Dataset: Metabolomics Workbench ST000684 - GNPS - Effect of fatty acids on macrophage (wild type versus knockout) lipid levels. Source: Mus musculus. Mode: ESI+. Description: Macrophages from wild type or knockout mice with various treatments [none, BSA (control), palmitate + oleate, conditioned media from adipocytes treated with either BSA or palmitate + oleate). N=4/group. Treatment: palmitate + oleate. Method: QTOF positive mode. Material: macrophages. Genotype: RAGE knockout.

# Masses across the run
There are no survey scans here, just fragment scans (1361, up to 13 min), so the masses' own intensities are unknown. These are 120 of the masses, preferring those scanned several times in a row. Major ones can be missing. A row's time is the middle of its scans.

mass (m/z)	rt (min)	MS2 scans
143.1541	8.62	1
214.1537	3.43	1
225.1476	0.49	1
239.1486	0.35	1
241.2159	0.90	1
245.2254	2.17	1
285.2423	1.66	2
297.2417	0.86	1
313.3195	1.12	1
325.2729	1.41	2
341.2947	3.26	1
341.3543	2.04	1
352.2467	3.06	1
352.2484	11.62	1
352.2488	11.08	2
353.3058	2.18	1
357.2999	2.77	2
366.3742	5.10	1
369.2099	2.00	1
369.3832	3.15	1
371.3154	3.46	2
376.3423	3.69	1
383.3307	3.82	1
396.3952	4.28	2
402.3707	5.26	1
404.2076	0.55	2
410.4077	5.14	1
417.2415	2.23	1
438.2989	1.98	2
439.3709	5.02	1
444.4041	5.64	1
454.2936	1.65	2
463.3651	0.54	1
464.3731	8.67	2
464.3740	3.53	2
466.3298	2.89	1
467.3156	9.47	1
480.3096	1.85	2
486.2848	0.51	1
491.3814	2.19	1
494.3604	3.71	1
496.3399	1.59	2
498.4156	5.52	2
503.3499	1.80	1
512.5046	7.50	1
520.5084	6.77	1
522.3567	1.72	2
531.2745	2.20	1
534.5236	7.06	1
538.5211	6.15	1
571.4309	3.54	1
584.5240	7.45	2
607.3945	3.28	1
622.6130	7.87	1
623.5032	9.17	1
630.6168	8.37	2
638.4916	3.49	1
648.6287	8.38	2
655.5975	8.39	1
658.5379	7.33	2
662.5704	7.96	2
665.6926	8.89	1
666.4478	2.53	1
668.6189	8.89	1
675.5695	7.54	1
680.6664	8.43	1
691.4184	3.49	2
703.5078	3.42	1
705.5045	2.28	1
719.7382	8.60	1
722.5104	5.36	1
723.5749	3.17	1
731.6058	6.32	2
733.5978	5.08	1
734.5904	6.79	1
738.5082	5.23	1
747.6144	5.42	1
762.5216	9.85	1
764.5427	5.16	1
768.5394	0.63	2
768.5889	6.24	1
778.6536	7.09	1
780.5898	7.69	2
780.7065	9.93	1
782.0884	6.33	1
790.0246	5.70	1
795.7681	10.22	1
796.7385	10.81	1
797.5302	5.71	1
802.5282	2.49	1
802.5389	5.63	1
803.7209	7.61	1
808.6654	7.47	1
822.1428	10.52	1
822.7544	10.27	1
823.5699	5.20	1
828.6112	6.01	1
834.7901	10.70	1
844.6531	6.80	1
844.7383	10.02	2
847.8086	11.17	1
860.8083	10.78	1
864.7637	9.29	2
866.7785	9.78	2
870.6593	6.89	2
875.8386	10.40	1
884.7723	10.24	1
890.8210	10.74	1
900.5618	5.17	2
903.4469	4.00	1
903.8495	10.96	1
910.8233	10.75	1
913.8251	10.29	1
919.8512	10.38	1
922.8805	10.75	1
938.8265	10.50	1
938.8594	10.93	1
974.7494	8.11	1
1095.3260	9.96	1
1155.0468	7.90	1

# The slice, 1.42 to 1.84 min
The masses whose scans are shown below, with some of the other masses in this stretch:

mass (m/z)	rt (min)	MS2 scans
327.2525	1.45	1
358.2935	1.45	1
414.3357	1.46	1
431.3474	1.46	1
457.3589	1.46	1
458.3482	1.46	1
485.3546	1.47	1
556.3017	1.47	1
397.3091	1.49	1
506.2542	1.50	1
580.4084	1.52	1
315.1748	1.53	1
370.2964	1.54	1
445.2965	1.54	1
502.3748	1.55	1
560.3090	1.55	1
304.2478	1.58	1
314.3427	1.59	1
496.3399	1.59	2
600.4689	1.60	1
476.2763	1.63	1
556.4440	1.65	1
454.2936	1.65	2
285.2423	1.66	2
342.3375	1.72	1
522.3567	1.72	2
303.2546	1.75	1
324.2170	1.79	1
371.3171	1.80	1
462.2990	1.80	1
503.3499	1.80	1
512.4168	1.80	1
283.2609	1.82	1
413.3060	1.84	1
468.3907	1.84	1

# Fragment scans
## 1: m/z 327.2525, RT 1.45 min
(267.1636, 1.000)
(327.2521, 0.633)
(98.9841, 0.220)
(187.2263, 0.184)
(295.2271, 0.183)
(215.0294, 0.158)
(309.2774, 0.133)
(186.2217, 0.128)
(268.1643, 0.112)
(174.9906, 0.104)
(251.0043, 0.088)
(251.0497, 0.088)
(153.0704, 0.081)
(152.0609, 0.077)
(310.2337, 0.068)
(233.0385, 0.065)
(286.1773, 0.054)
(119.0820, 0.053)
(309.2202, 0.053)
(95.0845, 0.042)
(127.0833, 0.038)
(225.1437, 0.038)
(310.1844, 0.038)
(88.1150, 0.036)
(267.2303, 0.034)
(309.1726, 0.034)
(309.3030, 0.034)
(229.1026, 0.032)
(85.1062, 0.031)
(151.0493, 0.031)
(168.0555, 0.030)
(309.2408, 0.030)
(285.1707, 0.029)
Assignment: Ion formula probably C19H35O4+. The call may need more than this one scan.

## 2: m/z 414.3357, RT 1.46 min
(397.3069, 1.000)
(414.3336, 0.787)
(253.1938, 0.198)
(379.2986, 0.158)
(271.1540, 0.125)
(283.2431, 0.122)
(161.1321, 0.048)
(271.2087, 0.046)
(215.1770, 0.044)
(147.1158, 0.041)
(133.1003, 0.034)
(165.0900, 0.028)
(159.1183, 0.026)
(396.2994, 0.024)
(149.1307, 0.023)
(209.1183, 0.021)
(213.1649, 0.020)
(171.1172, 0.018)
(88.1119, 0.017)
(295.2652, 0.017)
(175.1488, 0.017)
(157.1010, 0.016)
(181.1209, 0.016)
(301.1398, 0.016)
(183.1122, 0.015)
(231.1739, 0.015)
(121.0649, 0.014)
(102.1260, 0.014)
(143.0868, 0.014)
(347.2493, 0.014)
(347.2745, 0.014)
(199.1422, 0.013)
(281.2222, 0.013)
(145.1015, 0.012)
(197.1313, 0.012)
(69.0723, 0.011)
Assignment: Ion formula probably C27H44NO2+. This ion alone may not settle the call.

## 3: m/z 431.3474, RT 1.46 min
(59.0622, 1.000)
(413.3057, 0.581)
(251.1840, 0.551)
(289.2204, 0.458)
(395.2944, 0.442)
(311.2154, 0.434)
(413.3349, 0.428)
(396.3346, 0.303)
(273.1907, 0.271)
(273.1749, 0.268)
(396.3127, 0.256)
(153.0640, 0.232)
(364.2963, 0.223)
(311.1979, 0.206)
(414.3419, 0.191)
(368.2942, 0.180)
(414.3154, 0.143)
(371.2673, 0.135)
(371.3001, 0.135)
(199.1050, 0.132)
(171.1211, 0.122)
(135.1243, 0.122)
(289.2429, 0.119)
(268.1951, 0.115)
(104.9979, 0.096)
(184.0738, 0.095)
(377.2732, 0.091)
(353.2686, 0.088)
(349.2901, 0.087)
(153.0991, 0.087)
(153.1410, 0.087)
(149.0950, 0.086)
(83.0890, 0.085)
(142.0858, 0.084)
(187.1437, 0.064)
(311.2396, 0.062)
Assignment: Neutral losses: H2O to 413.3349.

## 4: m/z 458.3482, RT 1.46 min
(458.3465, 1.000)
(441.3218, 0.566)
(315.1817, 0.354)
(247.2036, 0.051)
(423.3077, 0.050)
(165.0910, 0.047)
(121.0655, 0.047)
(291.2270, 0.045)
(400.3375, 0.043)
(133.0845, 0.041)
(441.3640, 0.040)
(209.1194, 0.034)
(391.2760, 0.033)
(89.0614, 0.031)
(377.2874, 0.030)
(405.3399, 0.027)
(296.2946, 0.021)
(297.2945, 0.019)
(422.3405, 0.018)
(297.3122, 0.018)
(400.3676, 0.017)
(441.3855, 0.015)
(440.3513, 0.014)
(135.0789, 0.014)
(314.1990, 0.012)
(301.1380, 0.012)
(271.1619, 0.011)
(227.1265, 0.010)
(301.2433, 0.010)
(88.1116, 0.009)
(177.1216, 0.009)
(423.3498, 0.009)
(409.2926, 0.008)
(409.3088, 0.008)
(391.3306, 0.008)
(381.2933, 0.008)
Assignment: Likely formula C25H44O6 ([M+NH4]+, ion C25H48NO6+). (p = 0.95). Likely class: Benzene and substituted derivatives.
Candidates for C25H44O6 [M+NH4]+, with the chance of each: CCCCCCC(C)(C)c1ccc(OCCOCCOCCOCCOCCO)cc1: 0.50; CCCCCCCCCc1ccc(OCCOCCOCCOCCOCCO)cc1: 0.06; CCC(C)CCC(CC)c1ccc(OCCOCCOCCOCCOCCO)cc1: 0.04; CCCCCC(C)(CC)c1ccc(OCCOCCOCCOCCOCCO)cc1: 0.04; none of these: 0.36
Peaks: m/z 458.3465 C25H48NO6+ (precursor); m/z 441.3218 C25H45O6+; m/z 423.3077 C25H43O5+; m/z 377.2874 C20H41O6+; m/z 315.1817 C16H27O6+; m/z 165.0910 C10H13O2+; m/z 121.0655 C8H9O+

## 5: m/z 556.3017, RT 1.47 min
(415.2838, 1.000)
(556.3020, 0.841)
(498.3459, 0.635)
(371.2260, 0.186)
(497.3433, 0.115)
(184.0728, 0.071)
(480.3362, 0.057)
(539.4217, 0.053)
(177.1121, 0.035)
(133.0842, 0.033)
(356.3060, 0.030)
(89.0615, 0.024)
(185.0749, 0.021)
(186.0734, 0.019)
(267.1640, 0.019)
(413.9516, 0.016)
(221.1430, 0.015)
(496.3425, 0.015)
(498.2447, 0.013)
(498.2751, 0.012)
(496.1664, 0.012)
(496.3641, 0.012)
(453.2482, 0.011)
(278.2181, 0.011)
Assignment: Ion formula probably C28H47NO8P+. (p = 0.75). Likely class: Glycerophospholipids.
Peaks: m/z 556.3020 C28H47NO8P+ (precursor); m/z 415.2838 C26H39O4+; m/z 371.2260 C26H29NO+•; m/z 184.0728 C5H15NO4P+

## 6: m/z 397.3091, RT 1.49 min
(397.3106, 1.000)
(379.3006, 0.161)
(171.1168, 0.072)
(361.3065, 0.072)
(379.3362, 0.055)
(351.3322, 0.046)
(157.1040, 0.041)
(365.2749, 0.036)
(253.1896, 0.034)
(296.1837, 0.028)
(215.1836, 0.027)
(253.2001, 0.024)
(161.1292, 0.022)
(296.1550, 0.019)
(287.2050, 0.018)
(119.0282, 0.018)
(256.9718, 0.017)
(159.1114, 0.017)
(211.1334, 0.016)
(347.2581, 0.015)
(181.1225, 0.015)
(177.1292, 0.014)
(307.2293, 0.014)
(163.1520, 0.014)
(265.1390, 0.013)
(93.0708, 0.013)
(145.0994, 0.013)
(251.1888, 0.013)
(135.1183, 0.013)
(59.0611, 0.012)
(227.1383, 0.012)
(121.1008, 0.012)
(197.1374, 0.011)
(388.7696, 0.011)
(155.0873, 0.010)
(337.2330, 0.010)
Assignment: Ion formula probably C27H41O2+.

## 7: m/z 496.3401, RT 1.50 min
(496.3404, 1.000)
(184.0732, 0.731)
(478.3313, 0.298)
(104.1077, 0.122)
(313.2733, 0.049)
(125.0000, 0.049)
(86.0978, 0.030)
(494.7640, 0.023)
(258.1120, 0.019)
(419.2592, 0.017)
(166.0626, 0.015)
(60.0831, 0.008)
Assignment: LPC 16:0, C24H50NO7P, [M+H]+; lysophosphatidylcholine by its class-specific fragments.
Peaks: m/z 496.3404 C24H51NO7P+ (precursor); m/z 478.3313 C24H49NO6P+; m/z 313.2733 C19H37O3+; m/z 184.0732 C5H15NO4P+; m/z 125.0000 C2H6O4P+; m/z 104.1077 C5H14NO+

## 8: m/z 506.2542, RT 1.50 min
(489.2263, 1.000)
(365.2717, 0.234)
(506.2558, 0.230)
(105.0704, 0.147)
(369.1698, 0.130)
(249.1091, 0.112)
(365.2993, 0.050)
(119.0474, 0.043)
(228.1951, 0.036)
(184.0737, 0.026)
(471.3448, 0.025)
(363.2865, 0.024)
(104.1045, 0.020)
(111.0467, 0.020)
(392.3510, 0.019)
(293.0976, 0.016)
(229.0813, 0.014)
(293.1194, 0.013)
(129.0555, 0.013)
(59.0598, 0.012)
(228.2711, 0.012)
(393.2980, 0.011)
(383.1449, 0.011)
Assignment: Ion formula probably C30H36NO6+. (p = 0.57).
Peaks: m/z 506.2558 C30H36NO6+ (precursor); m/z 489.2263 C30H33O6+; m/z 369.1698 C22H25O5+; m/z 105.0704 C8H9+

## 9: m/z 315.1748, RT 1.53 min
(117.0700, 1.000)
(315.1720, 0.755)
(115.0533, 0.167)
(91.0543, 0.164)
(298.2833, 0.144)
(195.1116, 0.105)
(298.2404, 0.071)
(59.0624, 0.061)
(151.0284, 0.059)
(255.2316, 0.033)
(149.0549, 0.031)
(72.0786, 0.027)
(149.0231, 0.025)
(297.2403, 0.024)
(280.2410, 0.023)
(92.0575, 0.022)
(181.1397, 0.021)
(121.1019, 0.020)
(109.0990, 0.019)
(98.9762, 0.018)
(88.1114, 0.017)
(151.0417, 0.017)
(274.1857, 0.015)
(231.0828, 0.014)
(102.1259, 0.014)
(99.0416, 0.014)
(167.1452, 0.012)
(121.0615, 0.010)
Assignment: Low-mass fragments fit 117.0700 C9H9+, 91.0543 C7H7+.

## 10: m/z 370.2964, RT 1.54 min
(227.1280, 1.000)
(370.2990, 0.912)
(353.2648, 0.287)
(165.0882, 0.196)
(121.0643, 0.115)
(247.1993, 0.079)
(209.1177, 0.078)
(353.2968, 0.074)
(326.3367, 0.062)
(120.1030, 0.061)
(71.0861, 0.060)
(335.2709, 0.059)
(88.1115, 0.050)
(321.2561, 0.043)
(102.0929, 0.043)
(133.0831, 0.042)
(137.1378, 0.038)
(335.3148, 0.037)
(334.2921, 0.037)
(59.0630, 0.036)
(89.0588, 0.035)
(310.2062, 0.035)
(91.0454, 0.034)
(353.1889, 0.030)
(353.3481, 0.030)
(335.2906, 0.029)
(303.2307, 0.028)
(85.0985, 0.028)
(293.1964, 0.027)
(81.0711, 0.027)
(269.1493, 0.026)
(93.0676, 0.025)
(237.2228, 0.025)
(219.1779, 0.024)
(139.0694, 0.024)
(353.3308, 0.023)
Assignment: Likely formula C21H36O4 ([M+NH4]+, ion C21H40NO4+). This scan alone may not settle the call. (p = 0.88).
Candidates for C21H36O4 [M+NH4]+, with the chance of each: CCCCCCC(C)(C)c1ccc(OCCOCCOCCO)cc1: 0.31; none of these: 0.69
Peaks: m/z 370.2990 C21H40NO4+ (precursor); m/z 227.1280 C12H19O4+; m/z 121.0643 C8H9O+; m/z 71.0861 C5H11+

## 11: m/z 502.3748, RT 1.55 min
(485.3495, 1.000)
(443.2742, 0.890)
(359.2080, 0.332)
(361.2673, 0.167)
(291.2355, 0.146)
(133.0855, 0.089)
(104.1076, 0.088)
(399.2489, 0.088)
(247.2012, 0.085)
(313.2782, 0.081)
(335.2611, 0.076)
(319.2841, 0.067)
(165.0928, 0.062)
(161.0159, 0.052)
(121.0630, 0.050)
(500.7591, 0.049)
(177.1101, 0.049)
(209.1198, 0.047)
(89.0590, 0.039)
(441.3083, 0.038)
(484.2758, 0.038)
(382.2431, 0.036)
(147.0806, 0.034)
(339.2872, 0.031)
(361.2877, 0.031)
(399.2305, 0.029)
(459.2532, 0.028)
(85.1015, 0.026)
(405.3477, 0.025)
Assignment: Likely formula C27H48O7 ([M+NH4]+, ion C27H52NO7+). This scan alone may not settle the call. (p = 0.71).
Candidates for C27H48O7 [M+NH4]+, with the chance of each: CCCCCCCCCc1ccc(OCCOCCOCCOCCOCCOCCO)cc1: 0.23; CCCCCCC(C)(C)c1ccc(OCCOCCOCCOCCOCCOCCO)cc1: 0.03; CCC(C)CCC(CC)c1ccc(OCCOCCOCCOCCOCCOCCO)cc1: 0.03; none of these: 0.71
Peaks: m/z 485.3495 C27H49O7+; m/z 359.2080 C18H31O7+; m/z 319.2841 C18H39O4+

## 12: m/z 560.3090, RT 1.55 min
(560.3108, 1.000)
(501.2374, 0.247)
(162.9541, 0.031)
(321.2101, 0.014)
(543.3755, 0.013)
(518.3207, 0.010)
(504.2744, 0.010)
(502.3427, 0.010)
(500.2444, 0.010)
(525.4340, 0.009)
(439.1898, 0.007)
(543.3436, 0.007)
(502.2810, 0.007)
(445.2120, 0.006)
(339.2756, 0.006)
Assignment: Tentatively the lipid LPC 18:1 (C26H52NO7P, [M+K]+). (p = 0.67).
Peaks: m/z 560.3108 C26H52KNO7P+ (precursor); m/z 501.2374 C23H43KO7P+

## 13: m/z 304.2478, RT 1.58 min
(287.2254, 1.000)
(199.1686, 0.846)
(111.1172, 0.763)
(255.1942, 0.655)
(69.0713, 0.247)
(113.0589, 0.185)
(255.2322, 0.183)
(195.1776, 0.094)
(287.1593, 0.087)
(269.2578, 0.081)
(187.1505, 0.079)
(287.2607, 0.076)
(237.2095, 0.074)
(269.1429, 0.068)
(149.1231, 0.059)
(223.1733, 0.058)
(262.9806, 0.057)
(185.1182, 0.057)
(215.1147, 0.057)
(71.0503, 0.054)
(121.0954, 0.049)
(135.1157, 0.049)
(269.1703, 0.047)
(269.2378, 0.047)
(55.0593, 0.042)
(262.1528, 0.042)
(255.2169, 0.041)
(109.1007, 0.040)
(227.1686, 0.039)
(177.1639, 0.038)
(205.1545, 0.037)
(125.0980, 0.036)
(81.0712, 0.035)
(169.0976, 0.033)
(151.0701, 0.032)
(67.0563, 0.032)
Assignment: Ion formula probably C16H34NO4+. This scan alone may not settle the call. (p = 0.82).
Candidates for C16H30O4 [M+NH4]+, with the chance of each: 2,2,4-Trimethyl-1,3-pentadienol diisobutyrate, CC(C)C(=O)OCC(C)(C)C(OC(=O)C(C)C)C(C)C: 0.20; Dimethyl tetradecanedioate, COC(=O)CCCCCCCCCCCCC(=O)OC: 0.03; 2,4,4-trimethylpentane-1,3-diyl bis(2-methylpropanoate), CC(C)C(=O)OCC(C)C(OC(=O)C(C)C)C(C)(C)C: 0.03; none of these: 0.74
Peaks: m/z 255.1942 C15H27O3+; m/z 199.1686 C12H23O2+; m/z 135.1157 C10H15+; m/z 113.0589 C6H9O2+; m/z 111.1172 C8H15+; m/z 109.1007 C8H13+

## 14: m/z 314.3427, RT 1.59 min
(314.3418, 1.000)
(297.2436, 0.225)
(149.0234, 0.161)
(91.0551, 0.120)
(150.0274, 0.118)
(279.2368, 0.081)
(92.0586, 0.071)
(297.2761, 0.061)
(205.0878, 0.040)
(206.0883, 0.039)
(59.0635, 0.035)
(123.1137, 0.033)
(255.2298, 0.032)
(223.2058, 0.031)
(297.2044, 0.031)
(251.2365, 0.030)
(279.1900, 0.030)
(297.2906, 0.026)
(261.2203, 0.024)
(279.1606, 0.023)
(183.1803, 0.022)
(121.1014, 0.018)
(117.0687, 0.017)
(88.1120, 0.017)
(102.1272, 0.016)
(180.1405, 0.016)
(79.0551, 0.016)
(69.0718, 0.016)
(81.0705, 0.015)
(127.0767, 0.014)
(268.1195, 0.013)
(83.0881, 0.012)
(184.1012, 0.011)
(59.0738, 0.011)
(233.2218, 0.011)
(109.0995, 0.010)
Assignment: Ion formula probably C20H44NO+. The call may need more than this one scan.

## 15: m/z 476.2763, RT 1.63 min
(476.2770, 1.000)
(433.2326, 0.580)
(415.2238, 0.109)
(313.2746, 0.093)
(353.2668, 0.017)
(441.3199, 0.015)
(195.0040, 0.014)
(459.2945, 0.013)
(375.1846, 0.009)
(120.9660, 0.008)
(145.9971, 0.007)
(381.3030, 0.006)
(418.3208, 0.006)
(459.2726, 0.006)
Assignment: Lipid LPE 16:0 (C21H44NO7P, [M+Na]+), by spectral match. Compound class: lysophosphatidylethanolamine.
Peaks: m/z 476.2770 C21H44NNaO7P+ (precursor); m/z 433.2326 C19H39NaO7P+; m/z 415.2238 C19H37NaO6P+; m/z 353.2668 C19H38NaO4+; m/z 313.2746 C19H37O3+; m/z 145.9971 C2H6NNaO3P+

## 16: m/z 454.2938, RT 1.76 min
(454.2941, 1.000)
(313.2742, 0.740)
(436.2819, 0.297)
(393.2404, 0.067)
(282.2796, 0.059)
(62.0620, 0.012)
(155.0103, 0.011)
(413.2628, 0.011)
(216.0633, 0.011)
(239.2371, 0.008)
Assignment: Comes out with scan 15, and the two masses fit one molecule, C21H44NO7P, as [M+Na]+ there and [M+H]+ here. Level 3: LPE 16:0 | C21H44NO7P | [M+H]+.
Peaks: m/z 454.2941 C21H45NO7P+ (precursor); m/z 436.2819 C21H43NO6P+; m/z 393.2404 C19H38O6P+; m/z 313.2742 C19H37O3+; m/z 282.2796 C18H36NO+

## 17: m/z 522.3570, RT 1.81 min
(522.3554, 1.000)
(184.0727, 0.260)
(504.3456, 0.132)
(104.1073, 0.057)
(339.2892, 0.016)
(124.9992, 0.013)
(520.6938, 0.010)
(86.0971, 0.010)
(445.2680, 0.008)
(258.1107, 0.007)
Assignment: Level 3: LPC 18:1 | C26H52NO7P | [M+H]+.
Peaks: m/z 522.3554 C26H53NO7P+ (precursor); m/z 504.3456 C26H51NO6P+; m/z 339.2892 C21H39O3+; m/z 184.0727 C5H15NO4P+; m/z 124.9992 C2H6O4P+; m/z 104.1073 C5H14NO+

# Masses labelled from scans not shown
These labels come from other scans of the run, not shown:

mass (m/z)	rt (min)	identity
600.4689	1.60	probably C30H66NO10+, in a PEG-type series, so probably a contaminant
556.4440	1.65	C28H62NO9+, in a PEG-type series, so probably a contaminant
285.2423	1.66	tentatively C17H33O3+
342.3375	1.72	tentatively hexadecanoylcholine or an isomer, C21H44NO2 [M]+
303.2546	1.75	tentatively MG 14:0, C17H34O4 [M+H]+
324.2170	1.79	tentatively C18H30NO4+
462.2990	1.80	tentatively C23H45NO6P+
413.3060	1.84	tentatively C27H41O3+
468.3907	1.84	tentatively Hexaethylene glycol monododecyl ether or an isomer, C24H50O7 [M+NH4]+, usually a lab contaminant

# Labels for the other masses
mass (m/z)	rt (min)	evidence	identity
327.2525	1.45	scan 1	tentatively C19H35O4+
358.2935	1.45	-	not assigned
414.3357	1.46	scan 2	tentatively C27H44NO2+
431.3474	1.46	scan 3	not assigned
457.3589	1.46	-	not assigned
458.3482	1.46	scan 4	probably C25H44O6 [M+NH4]+
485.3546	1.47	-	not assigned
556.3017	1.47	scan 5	tentatively C28H47NO8P+
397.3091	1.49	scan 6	tentatively C27H41O2+
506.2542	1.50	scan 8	tentatively C30H36NO6+
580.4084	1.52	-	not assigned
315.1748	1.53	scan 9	not assigned
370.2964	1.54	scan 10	probably C21H36O4 [M+NH4]+
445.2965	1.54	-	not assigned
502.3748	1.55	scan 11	probably C27H48O7 [M+NH4]+
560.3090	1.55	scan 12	tentatively LPC 18:1, C26H52NO7P [M+K]+
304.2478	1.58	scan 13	tentatively C16H34NO4+
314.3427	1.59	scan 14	tentatively C20H44NO+
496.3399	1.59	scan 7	LPC 16:0, C24H50NO7P [M+H]+
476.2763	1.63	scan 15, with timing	probably [M+Na]+ of the molecule that gives 454.2936 (LPE 16:0)
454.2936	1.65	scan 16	LPE 16:0, C21H44NO7P [M+H]+
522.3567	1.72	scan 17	LPC 18:1, C26H52NO7P [M+H]+
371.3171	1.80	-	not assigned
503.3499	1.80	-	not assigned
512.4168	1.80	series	probably an ethoxylated polymer, one of a series with steps of C2H4O
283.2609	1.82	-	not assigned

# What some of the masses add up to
- At 1.65 min, 2 masses probably come from one molecule, LPE 16:0 (C21H44NO7P): 454.2936 [M+H]+ and 476.2763 [M+Na]+.